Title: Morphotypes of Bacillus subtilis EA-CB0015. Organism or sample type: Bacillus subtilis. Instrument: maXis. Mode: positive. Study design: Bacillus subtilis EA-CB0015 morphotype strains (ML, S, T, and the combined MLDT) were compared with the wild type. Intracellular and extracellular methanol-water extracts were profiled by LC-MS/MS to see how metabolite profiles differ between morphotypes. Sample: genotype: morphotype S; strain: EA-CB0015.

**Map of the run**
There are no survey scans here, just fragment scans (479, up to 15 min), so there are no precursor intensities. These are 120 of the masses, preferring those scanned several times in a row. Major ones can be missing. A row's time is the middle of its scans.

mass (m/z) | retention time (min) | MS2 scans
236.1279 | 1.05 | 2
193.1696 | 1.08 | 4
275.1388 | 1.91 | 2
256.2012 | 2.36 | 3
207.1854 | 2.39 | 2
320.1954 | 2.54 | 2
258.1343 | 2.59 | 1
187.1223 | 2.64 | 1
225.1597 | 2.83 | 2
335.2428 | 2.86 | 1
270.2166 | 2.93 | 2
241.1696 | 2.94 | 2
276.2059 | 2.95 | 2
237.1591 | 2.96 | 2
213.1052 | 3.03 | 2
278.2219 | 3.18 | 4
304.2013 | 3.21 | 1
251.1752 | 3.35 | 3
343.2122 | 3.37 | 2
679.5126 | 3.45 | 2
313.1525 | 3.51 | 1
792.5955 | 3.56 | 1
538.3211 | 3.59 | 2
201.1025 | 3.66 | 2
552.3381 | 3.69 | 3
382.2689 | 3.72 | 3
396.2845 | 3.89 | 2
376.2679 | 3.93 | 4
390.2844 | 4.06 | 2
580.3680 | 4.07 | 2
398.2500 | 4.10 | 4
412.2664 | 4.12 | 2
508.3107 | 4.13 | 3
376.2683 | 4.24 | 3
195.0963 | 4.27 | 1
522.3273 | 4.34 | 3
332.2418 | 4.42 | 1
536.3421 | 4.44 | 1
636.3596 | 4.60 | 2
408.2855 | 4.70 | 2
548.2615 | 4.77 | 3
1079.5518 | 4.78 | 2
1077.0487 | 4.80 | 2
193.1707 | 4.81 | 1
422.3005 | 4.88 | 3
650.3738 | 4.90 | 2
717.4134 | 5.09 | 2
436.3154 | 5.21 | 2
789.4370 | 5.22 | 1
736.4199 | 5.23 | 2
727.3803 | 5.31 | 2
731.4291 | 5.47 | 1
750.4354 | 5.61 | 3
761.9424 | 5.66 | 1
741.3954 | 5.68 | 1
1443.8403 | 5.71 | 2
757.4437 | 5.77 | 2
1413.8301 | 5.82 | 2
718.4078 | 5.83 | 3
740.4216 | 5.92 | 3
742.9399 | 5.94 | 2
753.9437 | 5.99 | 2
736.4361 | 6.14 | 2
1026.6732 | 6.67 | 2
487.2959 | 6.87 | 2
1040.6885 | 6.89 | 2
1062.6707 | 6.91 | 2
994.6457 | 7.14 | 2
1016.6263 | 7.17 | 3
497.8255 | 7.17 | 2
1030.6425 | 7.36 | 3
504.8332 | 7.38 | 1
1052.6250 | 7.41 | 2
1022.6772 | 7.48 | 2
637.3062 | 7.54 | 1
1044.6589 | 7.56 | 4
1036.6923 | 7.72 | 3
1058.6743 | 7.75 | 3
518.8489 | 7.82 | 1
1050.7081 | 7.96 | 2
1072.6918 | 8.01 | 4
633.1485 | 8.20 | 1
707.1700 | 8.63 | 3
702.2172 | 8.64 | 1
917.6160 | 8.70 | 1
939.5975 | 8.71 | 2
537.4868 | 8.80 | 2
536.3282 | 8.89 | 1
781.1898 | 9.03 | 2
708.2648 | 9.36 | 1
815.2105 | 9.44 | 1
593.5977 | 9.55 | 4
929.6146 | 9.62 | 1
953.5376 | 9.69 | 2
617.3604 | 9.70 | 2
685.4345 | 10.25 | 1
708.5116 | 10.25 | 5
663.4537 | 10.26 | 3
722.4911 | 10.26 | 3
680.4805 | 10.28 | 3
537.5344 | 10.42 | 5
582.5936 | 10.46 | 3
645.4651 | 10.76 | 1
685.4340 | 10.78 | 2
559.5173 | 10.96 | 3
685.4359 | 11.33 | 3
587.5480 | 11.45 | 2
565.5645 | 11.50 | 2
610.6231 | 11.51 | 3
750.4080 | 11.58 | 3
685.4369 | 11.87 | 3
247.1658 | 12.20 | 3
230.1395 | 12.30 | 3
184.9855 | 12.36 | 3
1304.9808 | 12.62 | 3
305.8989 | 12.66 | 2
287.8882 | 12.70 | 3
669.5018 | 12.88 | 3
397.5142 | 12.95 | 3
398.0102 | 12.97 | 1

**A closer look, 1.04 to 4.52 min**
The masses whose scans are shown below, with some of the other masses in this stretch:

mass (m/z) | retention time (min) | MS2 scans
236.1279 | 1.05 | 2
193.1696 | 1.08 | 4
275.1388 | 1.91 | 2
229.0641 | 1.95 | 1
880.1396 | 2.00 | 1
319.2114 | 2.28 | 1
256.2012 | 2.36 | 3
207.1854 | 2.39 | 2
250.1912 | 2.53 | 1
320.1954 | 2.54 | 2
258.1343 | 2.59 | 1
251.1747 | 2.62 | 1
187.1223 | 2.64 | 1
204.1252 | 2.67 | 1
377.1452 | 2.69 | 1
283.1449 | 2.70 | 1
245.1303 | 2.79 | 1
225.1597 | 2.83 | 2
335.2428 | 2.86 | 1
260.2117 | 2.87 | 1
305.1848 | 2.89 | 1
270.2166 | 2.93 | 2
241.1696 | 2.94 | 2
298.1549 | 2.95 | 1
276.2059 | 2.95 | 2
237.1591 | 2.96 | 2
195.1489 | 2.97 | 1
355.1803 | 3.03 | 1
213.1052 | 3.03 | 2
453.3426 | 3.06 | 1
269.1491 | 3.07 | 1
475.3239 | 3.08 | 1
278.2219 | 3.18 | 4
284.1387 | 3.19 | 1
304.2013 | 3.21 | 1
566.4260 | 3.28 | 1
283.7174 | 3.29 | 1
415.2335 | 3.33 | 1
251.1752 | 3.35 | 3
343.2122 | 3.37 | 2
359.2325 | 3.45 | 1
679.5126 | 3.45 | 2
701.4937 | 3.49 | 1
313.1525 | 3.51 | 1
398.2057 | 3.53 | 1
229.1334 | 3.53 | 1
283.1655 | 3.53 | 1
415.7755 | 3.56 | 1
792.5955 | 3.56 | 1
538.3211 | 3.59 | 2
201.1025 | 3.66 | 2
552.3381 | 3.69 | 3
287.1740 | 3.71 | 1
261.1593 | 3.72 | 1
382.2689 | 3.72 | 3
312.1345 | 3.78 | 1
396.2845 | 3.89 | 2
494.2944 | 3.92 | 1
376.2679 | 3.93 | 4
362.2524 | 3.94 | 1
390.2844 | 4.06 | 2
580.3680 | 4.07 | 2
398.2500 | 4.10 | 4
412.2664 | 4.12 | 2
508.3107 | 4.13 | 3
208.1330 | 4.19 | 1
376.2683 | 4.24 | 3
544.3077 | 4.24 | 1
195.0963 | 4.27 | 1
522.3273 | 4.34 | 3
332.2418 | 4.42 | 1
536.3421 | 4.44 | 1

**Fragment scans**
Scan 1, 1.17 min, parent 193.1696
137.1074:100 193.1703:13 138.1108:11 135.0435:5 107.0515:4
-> The ion is C12H21N2+. (p = 0.99).
Annotated peaks: m/z 137.1074 C8H13N2+ (loss of C4H8); m/z 193.1703 C12H21N2+ (precursor)

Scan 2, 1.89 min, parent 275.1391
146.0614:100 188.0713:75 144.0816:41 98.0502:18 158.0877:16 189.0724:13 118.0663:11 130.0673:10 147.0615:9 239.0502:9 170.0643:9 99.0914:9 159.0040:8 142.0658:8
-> C15H19N2O3+; most likely C15H18N2O3 as [M+H]+. No structure assigned. (p = 0.99).
Possible structures for C15H18N2O3 [M+H]+ (probability): 3-(1H-indol-3-yl)-2-(2-methylpropanamido)propanoic acid, CC(C)C(=O)NC(Cc1c[nH]c2ccccc12)C(=O)O 0.17; C4:0 N-Acyl Tryptophan, CCCC(=O)NC(Cc1c[nH]c2ccccc12)C(=O)O (in silico) 0.03; other 0.80
Annotated peaks: m/z 99.0914 C5H11N2+; m/z 118.0663 C8H8N+; m/z 142.0658 C10H8N+; m/z 144.0816 C10H10N+; m/z 146.0614 C9H8NO+; m/z 188.0713 C11H10NO2+ (loss of C4H9NO)

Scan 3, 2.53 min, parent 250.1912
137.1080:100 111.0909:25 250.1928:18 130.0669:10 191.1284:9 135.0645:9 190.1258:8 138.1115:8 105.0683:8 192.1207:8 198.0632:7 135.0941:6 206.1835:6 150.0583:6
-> Small ions: 137.1080 C8H13N2+. Tentative formulas, best first: C14H24N3O+, score 0.09. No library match.

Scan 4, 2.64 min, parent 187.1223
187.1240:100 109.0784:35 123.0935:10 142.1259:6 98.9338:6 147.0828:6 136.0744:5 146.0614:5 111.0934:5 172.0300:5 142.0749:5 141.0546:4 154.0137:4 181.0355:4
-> Tentative composition C12H15N2+. This scan alone may not settle the call.

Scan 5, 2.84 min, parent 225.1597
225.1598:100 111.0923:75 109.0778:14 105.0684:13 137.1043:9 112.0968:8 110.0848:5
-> C12H21N2O2+; most likely C12H20N2O2 as [M+H]+. No structure assigned. This scan alone may not settle the call. (p = 0.73).
Annotated peaks: m/z 111.0923 C6H11N2+; m/z 225.1598 C12H21N2O2+ (precursor)

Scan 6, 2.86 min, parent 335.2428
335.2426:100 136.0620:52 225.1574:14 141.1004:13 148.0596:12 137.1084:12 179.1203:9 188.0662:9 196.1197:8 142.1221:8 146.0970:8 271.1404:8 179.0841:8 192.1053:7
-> Small ions: 146.0970 C10H12N+, 137.1084 C8H13N2+. No formula scored well. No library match.

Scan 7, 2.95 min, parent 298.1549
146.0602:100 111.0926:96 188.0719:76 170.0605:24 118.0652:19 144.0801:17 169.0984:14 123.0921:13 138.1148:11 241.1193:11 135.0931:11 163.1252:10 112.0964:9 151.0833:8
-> C17H20N3O2+; most likely C17H19N3O2 as [M+H]+. No structure assigned. (p = 0.84).
Annotated peaks: m/z 111.0926 C6H11N2+; m/z 118.0652 C8H8N+; m/z 123.0921 C7H11N2+; m/z 135.0931 C8H11N2+; m/z 144.0801 C10H10N+; m/z 146.0602 C9H8NO+; m/z 169.0984 C8H13N2O2+; m/z 170.0605 C11H8NO+; m/z 188.0719 C11H10NO2+

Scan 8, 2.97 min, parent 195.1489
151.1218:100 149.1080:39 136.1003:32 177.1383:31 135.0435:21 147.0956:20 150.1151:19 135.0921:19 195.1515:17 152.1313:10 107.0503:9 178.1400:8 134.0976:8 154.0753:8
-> The ion is C11H19N2O+. (p = 0.99).
Annotated peaks: m/z 107.0503 C7H7O+ (loss of C4H12N2); m/z 134.0976 C9H12N+ (loss of C2H7NO); m/z 135.0921 C8H11N2+ (loss of C3H8O); m/z 149.1080 C9H13N2+ (loss of C2H6O); m/z 177.1383 C11H17N2+ (loss of H2O); m/z 195.1515 C11H19N2O+ (precursor)

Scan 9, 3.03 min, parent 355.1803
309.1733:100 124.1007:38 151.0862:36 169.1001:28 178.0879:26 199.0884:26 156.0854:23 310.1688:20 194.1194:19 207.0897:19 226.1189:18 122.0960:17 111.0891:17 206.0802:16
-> No formula scored well. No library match.

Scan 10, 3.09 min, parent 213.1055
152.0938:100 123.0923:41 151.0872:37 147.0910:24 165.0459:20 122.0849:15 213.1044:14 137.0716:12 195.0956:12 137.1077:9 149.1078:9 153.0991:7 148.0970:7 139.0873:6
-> C10H17N2OS+; most likely C10H16N2OS as [M+H]+. No structure assigned. (p = 0.94). Class: Diazines.
Annotated peaks: m/z 123.0923 C7H11N2+ (loss of C3H6OS); m/z 137.0716 C7H9N2O+ (loss of C3H8S); m/z 137.1077 C8H13N2+ (loss of C2H4OS); m/z 139.0873 C7H11N2O+ (loss of C3H6S); m/z 147.0910 C9H11N2+; m/z 149.1078 C9H13N2+ (loss of CH4OS); m/z 151.0872 C8H11N2O+ (loss of C2H6S); m/z 195.0956 C10H15N2S+ (loss of H2O); m/z 213.1044 C10H17N2OS+ (precursor)

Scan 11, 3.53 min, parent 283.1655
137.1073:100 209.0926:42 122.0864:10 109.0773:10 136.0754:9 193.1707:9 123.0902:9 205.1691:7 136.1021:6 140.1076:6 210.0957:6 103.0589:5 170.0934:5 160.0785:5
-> Neutral losses: C6H10O4 to 137.1073. Small ions: 109.0773 C6H9N2+. Tentative formulas, best first: C14H23N2O4+, score 0.16. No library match.

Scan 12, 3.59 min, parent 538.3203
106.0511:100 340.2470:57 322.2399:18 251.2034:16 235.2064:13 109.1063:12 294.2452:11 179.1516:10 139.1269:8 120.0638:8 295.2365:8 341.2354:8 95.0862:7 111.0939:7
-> Small ions: 95.0862 C7H11+. No formula scored well. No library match.

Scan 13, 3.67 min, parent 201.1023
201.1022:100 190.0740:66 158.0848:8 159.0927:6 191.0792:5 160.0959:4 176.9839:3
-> Tentative composition C12H13N2O+.

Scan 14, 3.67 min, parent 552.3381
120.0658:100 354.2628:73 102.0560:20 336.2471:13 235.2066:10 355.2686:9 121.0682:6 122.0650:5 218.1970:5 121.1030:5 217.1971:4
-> Tentative composition C26H50NO11+. (p = 0.79).
Annotated peaks: m/z 102.0560 C4H8NO2+; m/z 120.0658 C4H10NO3+; m/z 121.1030 C9H13+; m/z 217.1971 C16H25+; m/z 235.2066 C16H27O+; m/z 354.2628 C20H36NO4+

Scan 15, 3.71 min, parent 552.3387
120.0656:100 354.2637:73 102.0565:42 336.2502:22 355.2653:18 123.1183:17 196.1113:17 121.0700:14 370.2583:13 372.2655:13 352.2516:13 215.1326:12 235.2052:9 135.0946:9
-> Tentative composition C26H50NO11+. This scan alone may not settle the call. (p = 0.78).
Annotated peaks: m/z 102.0565 C4H8NO2+; m/z 120.0656 C4H10NO3+; m/z 123.1183 C9H15+; m/z 196.1113 C14H14N+; m/z 235.2052 C16H27O+; m/z 354.2637 C20H36NO4+; m/z 370.2583 C20H36NO5+

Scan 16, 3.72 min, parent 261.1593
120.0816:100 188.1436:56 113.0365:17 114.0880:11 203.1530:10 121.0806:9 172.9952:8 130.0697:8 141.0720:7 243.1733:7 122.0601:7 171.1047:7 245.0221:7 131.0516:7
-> C15H21N2O2+; most likely C15H20N2O2 as [M+H]+. No structure assigned. (p = 0.85).
Annotated peaks: m/z 120.0816 C8H10N+; m/z 122.0601 C7H8NO+; m/z 188.1436 C13H18N+ (loss of C2H3NO2); m/z 203.1530 C13H19N2+ (loss of C2H2O2)

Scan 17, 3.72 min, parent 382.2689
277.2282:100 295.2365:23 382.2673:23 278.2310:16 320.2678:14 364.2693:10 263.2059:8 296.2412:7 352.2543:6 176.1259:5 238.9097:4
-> Tentative formulas, best first: C20H36N3O4+, score 0.24. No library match.

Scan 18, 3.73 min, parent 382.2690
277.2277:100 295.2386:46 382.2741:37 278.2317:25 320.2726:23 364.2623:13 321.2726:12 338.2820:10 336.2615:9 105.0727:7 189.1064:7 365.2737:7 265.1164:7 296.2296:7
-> Tentative composition C20H36N3O4+. (p = 0.62).
Annotated peaks: m/z 277.2277 C17H29N2O+; m/z 295.2386 C17H31N2O2+ (loss of C3H5NO2); m/z 320.2726 C19H34N3O+ (loss of CH2O3); m/z 338.2820 C19H36N3O2+ (loss of CO2); m/z 364.2623 C20H34N3O3+ (loss of H2O); m/z 382.2741 C20H36N3O4+ (precursor)

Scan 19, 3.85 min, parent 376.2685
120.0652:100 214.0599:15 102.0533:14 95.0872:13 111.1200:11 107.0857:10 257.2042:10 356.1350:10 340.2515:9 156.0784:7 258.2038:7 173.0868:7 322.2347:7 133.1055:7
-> C19H38NO6+; most likely C19H37NO6 as [M+H]+. No structure assigned. This scan alone may not settle the call. (p = 0.91).
Annotated peaks: m/z 95.0872 C7H11+; m/z 107.0857 C8H11+; m/z 120.0652 C4H10NO3+; m/z 340.2515 C19H34NO4+ (loss of 2 H2O)

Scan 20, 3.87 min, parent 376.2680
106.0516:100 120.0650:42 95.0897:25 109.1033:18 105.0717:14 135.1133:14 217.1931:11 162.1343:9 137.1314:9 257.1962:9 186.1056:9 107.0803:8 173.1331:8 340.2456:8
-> Tentative composition C19H38NO6+. This scan alone may not settle the call. (p = 0.85).
Annotated peaks: m/z 106.0516 C3H8NO3+; m/z 120.0650 C4H10NO3+; m/z 137.1314 C10H17+; m/z 173.1331 C13H17+

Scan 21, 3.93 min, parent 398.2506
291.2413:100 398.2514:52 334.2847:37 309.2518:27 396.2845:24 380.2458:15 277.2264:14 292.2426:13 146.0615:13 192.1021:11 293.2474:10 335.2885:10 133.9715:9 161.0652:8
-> C19H37NNaO6+; most likely C19H37NO6 as [M+Na]+. No structure assigned. This ion alone may not settle the call. (p = 0.91).
Annotated peaks: m/z 146.0615 C9H8NO+; m/z 192.1021 C11H14NO2+; m/z 398.2514 C19H37NNaO6+ (precursor)

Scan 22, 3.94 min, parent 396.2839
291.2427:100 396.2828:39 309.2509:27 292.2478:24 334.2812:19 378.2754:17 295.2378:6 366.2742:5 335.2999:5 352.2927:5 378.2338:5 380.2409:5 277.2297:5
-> Neutral losses: H2O to 378.2754. Tentative formulas, best first: C21H38N3O4+, score 0.81. The first would be C21H37N3O4 as [M+H]+. Assuming C21H38N3O4+: peaks explained: 378.2754 C21H36N3O3+, 366.2742 C20H36N3O3+, 295.2378 C17H31N2O2+, 291.2427 C18H31N2O+, 277.2297 C17H29N2O+. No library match.

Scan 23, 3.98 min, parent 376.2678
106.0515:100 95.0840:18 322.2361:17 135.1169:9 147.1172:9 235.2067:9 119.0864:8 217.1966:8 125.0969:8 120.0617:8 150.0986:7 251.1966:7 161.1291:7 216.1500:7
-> Tentative composition C19H38NO6+. This scan alone may not settle the call. (p = 0.82).
Annotated peaks: m/z 106.0515 C3H8NO3+; m/z 119.0864 C9H11+; m/z 125.0969 C8H13O+; m/z 135.1169 C10H15+; m/z 147.1172 C11H15+; m/z 217.1966 C16H25+; m/z 235.2067 C16H27O+

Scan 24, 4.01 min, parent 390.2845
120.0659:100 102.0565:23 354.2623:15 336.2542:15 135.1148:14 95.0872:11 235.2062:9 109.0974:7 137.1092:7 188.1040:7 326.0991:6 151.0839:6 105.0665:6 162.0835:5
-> C20H40NO6+; most likely C20H39NO6 as [M+H]+. No structure assigned. (p = 0.77).
Possible structures for C20H39NO6 [M+H]+ (probability): sphingofungin B, CCCCCCC(O)CCCCCCC=CC(O)C(O)C(O)C(N)C(=O)O 0.38; CCCCCCC(C(=O)O)C(O)CC(CCCCC)OC(CC(N)=O)OC 0.04; other 0.58
Annotated peaks: m/z 95.0872 C7H11+; m/z 102.0565 C4H8NO2+; m/z 120.0659 C4H10NO3+; m/z 336.2542 C20H34NO3+ (loss of 3 H2O); m/z 354.2623 C20H36NO4+ (loss of 2 H2O)

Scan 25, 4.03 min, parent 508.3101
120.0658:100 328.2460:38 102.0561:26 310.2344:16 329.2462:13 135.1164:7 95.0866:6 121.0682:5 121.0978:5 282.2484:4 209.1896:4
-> C24H46NO10+; most likely C24H45NO10 as [M+H]+. No structure assigned. (p = 0.90). Class: Fatty Acyls.
Annotated peaks: m/z 95.0866 C7H11+; m/z 102.0561 C4H8NO2+; m/z 120.0658 C4H10NO3+; m/z 135.1164 C10H15+; m/z 209.1896 C14H25O+; m/z 329.2462 C22H33O2+

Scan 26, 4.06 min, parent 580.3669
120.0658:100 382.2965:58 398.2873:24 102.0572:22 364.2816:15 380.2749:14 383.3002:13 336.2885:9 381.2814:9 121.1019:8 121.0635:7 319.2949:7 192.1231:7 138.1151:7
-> Small ions: 121.1019 C9H13+, 120.0658 C4H10NO3+. No formula scored well. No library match.

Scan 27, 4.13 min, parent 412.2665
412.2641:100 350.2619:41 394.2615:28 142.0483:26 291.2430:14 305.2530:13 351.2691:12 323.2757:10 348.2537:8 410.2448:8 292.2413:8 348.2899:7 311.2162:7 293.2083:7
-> Appears at about the same time as scan 24, and together they fit one molecule, C20H39NO6, as [M+H]+ there and [M+Na]+ here. That would make the ion C20H39NNaO6+.

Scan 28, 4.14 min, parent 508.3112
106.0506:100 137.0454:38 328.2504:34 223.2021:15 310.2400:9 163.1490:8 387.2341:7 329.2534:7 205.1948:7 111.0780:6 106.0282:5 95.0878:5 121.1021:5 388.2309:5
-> Tentative composition C24H46NO10+. This scan alone may not settle the call. (p = 0.83).
Possible structures for C24H45NO10 [M+H]+ (probability): Broussonetine A, O=C(CCCO)CCCCCCCCCC1NC(CO)C(O)C1OC1OC(CO)C(O)C(O)C1O 0.14; Broussonetine B, O=C(CCCCO)CCCCCCCCC1NC(CO)C(O)C1OC1OC(CO)C(O)C(O)C1O 0.13; O=C(O)CC(CCCCCCCCCC1CCC(O)C(CO)N1)OC1OC(CO)C(O)C(O)C1O 0.03; other 0.70
Annotated peaks: m/z 106.0282 C6H4NO+; m/z 106.0506 C3H8NO3+; m/z 121.1021 C9H13+; m/z 137.0454 C4H9O5+; m/z 163.1490 C12H19+; m/z 205.1948 C15H25+; m/z 310.2400 C18H32NO3+; m/z 328.2504 C18H34NO4+; m/z 388.2309 C19H34NO7+

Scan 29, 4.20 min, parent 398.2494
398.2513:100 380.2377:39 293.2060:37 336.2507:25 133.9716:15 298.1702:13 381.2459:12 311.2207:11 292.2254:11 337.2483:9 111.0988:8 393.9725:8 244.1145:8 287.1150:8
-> The ion is C19H37NNaO6+. This ion alone may not settle the call.

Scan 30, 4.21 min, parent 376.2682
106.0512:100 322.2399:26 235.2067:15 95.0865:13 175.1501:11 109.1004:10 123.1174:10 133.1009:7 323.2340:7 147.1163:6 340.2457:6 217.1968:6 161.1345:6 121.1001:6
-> C19H38NO6+; most likely C19H37NO6 as [M+H]+. No structure assigned. (p = 0.95).
Possible structures for C19H37NO6 [M+H]+ (probability): O=C(CCCCCCCC(O)CCCCCCCO)NC(CO)C(=O)O (in silico) 0.07; O=C(CCCCCCCCC(O)CCCCCCO)NC(CO)C(=O)O (in silico) 0.07; other 0.86
Annotated peaks: m/z 95.0865 C7H11+; m/z 106.0512 C3H8NO3+; m/z 109.1004 C8H13+; m/z 121.1001 C9H13+; m/z 123.1174 C9H15+; m/z 133.1009 C10H13+; m/z 147.1163 C11H15+; m/z 175.1501 C13H19+; m/z 217.1968 C16H25+; m/z 235.2067 C16H27O+; m/z 322.2399 C19H32NO3+ (loss of 3 H2O)

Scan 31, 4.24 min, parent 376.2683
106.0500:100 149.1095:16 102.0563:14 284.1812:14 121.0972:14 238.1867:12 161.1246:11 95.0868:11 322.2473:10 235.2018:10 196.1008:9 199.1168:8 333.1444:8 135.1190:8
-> Tentative composition C19H38NO6+. (p = 0.63).
Annotated peaks: m/z 95.0868 C7H11+; m/z 102.0563 C4H8NO2+; m/z 106.0500 C3H8NO3+

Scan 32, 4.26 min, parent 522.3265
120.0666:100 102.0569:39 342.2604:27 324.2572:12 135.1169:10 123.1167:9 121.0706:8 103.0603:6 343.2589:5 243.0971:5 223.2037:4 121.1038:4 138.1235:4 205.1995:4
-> Tentative composition C25H48NO10+. This scan alone may not settle the call. (p = 0.82).
Annotated peaks: m/z 120.0666 C4H10NO3+; m/z 123.1167 C9H15+; m/z 135.1169 C10H15+; m/z 324.2572 C19H34NO3+

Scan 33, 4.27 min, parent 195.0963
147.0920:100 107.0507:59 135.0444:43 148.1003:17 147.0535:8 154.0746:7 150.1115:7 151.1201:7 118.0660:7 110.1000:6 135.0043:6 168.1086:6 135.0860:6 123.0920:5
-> Small ions: 123.0920 C7H11N2+, 118.0660 C8H8N+. No formula scored well. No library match.

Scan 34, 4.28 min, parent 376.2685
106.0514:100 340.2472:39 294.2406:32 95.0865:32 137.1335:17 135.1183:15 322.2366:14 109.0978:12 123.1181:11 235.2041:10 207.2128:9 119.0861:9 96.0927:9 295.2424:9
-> C19H38NO6+; most likely C19H37NO6 as [M+H]+. No structure assigned. (p = 0.96).
Possible structures for C19H37NO6 [M+H]+ (probability): O=C(CCCCCCCC(O)CCCCCCCO)NC(CO)C(=O)O (in silico) 0.07; O=C(CCCCCCCCC(O)CCCCCCO)NC(CO)C(=O)O (in silico) 0.07; other 0.86
Annotated peaks: m/z 95.0865 C7H11+; m/z 106.0514 C3H8NO3+; m/z 119.0861 C9H11+; m/z 123.1181 C9H15+; m/z 135.1183 C10H15+; m/z 137.1335 C10H17+; m/z 207.2128 C15H27+; m/z 235.2041 C16H27O+; m/z 322.2366 C19H32NO3+ (loss of 3 H2O); m/z 340.2472 C19H34NO4+ (loss of 2 H2O)

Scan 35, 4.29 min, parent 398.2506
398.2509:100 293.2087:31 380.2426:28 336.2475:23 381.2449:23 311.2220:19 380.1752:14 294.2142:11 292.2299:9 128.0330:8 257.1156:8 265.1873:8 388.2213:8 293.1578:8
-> Tentative composition C19H37NNaO6+.

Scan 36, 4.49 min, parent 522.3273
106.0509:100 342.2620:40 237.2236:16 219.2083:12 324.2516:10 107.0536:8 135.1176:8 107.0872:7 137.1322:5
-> C25H48NO10+; most likely C25H47NO10 as [M+H]+. No structure assigned. (p = 0.84). Class: Fatty Acyls.
Annotated peaks: m/z 106.0509 C3H8NO3+; m/z 107.0872 C8H11+; m/z 135.1176 C10H15+; m/z 137.1322 C10H17+; m/z 237.2236 C16H29O+; m/z 324.2516 C19H34NO3+; m/z 342.2620 C19H36NO4+

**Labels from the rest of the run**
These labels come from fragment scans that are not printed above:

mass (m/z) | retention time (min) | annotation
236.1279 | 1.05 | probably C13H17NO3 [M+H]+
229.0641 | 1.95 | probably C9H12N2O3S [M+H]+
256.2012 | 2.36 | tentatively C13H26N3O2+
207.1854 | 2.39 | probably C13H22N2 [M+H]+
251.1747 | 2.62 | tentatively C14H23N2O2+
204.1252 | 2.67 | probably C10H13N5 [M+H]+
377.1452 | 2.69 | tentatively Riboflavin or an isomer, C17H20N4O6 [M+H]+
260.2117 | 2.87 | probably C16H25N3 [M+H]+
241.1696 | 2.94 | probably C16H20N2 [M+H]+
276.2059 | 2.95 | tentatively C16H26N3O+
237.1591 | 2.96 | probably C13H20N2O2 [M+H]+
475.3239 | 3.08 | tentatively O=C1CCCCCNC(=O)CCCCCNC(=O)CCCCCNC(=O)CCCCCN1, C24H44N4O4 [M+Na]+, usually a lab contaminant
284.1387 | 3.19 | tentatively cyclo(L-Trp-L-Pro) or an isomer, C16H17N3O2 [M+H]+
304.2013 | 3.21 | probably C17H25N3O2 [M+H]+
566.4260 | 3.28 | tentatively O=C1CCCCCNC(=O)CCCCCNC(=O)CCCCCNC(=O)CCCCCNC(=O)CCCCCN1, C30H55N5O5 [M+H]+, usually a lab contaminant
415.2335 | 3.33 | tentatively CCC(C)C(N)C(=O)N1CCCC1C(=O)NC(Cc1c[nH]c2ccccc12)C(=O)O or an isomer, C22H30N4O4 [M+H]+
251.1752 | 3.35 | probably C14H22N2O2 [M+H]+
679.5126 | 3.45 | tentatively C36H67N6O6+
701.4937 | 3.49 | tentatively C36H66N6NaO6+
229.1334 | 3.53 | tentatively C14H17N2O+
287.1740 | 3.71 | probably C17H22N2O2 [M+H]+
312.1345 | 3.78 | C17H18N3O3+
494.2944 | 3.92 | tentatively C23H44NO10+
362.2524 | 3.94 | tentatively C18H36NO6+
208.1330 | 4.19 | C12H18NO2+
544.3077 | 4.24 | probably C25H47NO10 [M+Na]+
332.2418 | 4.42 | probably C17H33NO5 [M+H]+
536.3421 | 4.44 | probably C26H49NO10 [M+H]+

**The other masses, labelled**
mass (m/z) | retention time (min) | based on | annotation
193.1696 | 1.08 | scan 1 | C12H21N2+
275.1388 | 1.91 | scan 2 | probably C15H18N2O3 [M+H]+
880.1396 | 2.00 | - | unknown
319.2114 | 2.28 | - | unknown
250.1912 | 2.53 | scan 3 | unknown
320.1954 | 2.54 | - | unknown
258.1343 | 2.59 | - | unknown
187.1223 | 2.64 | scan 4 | tentatively C12H15N2+
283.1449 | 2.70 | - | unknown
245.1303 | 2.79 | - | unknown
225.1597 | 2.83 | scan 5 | probably C12H20N2O2 [M+H]+
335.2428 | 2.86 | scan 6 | unknown
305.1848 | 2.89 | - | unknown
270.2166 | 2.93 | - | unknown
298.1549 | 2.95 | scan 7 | probably C17H19N3O2 [M+H]+
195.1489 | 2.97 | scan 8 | C11H19N2O+
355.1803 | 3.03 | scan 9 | unknown
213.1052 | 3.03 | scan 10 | probably C10H16N2OS [M+H]+
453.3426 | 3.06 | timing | probably [M+H]+ of the molecule that gives 475.3239 (tentatively O=C1CCCCCNC(=O)CCCCCNC(=O)CCCCCNC(=O)CCCCCN1), usually a lab contaminant
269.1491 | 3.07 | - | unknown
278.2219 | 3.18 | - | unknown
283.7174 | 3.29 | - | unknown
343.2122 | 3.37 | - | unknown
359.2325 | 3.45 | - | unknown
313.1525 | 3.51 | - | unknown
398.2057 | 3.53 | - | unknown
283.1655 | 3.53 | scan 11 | unknown
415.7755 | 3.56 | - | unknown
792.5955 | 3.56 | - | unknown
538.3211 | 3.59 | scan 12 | unknown
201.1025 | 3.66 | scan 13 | tentatively C12H13N2O+
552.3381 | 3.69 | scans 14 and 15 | tentatively C26H50NO11+
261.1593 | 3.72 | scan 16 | probably C15H20N2O2 [M+H]+
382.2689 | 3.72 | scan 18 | tentatively C20H36N3O4+
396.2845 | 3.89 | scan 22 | unknown
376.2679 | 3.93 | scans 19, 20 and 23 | probably C19H37NO6 [M+H]+
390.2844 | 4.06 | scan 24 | probably C20H39NO6 [M+H]+
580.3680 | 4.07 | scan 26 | unknown
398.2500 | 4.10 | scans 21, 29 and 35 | probably C19H37NO6 [M+Na]+
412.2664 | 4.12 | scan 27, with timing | probably [M+Na]+ of the molecule that gives 390.2844 (C20H39NO6)
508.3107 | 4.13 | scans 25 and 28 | probably C24H45NO10 [M+H]+
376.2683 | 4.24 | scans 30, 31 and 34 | probably C19H37NO6 [M+H]+
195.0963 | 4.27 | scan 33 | unknown
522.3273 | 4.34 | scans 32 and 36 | probably C25H47NO10 [M+H]+

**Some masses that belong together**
- At 3.08 min, 2 masses probably come from one molecule, tentatively O=C1CCCCCNC(=O)CCCCCNC(=O)CCCCCNC(=O)CCCCCN1 (C24H44N4O4), usually a lab contaminant: 475.3239 [M+Na]+ and 453.3426 [M+H]+.
- At 4.06 min, 2 masses probably come from one molecule, C20H39NO6: 390.2844 [M+H]+ and 412.2664 [M+Na]+.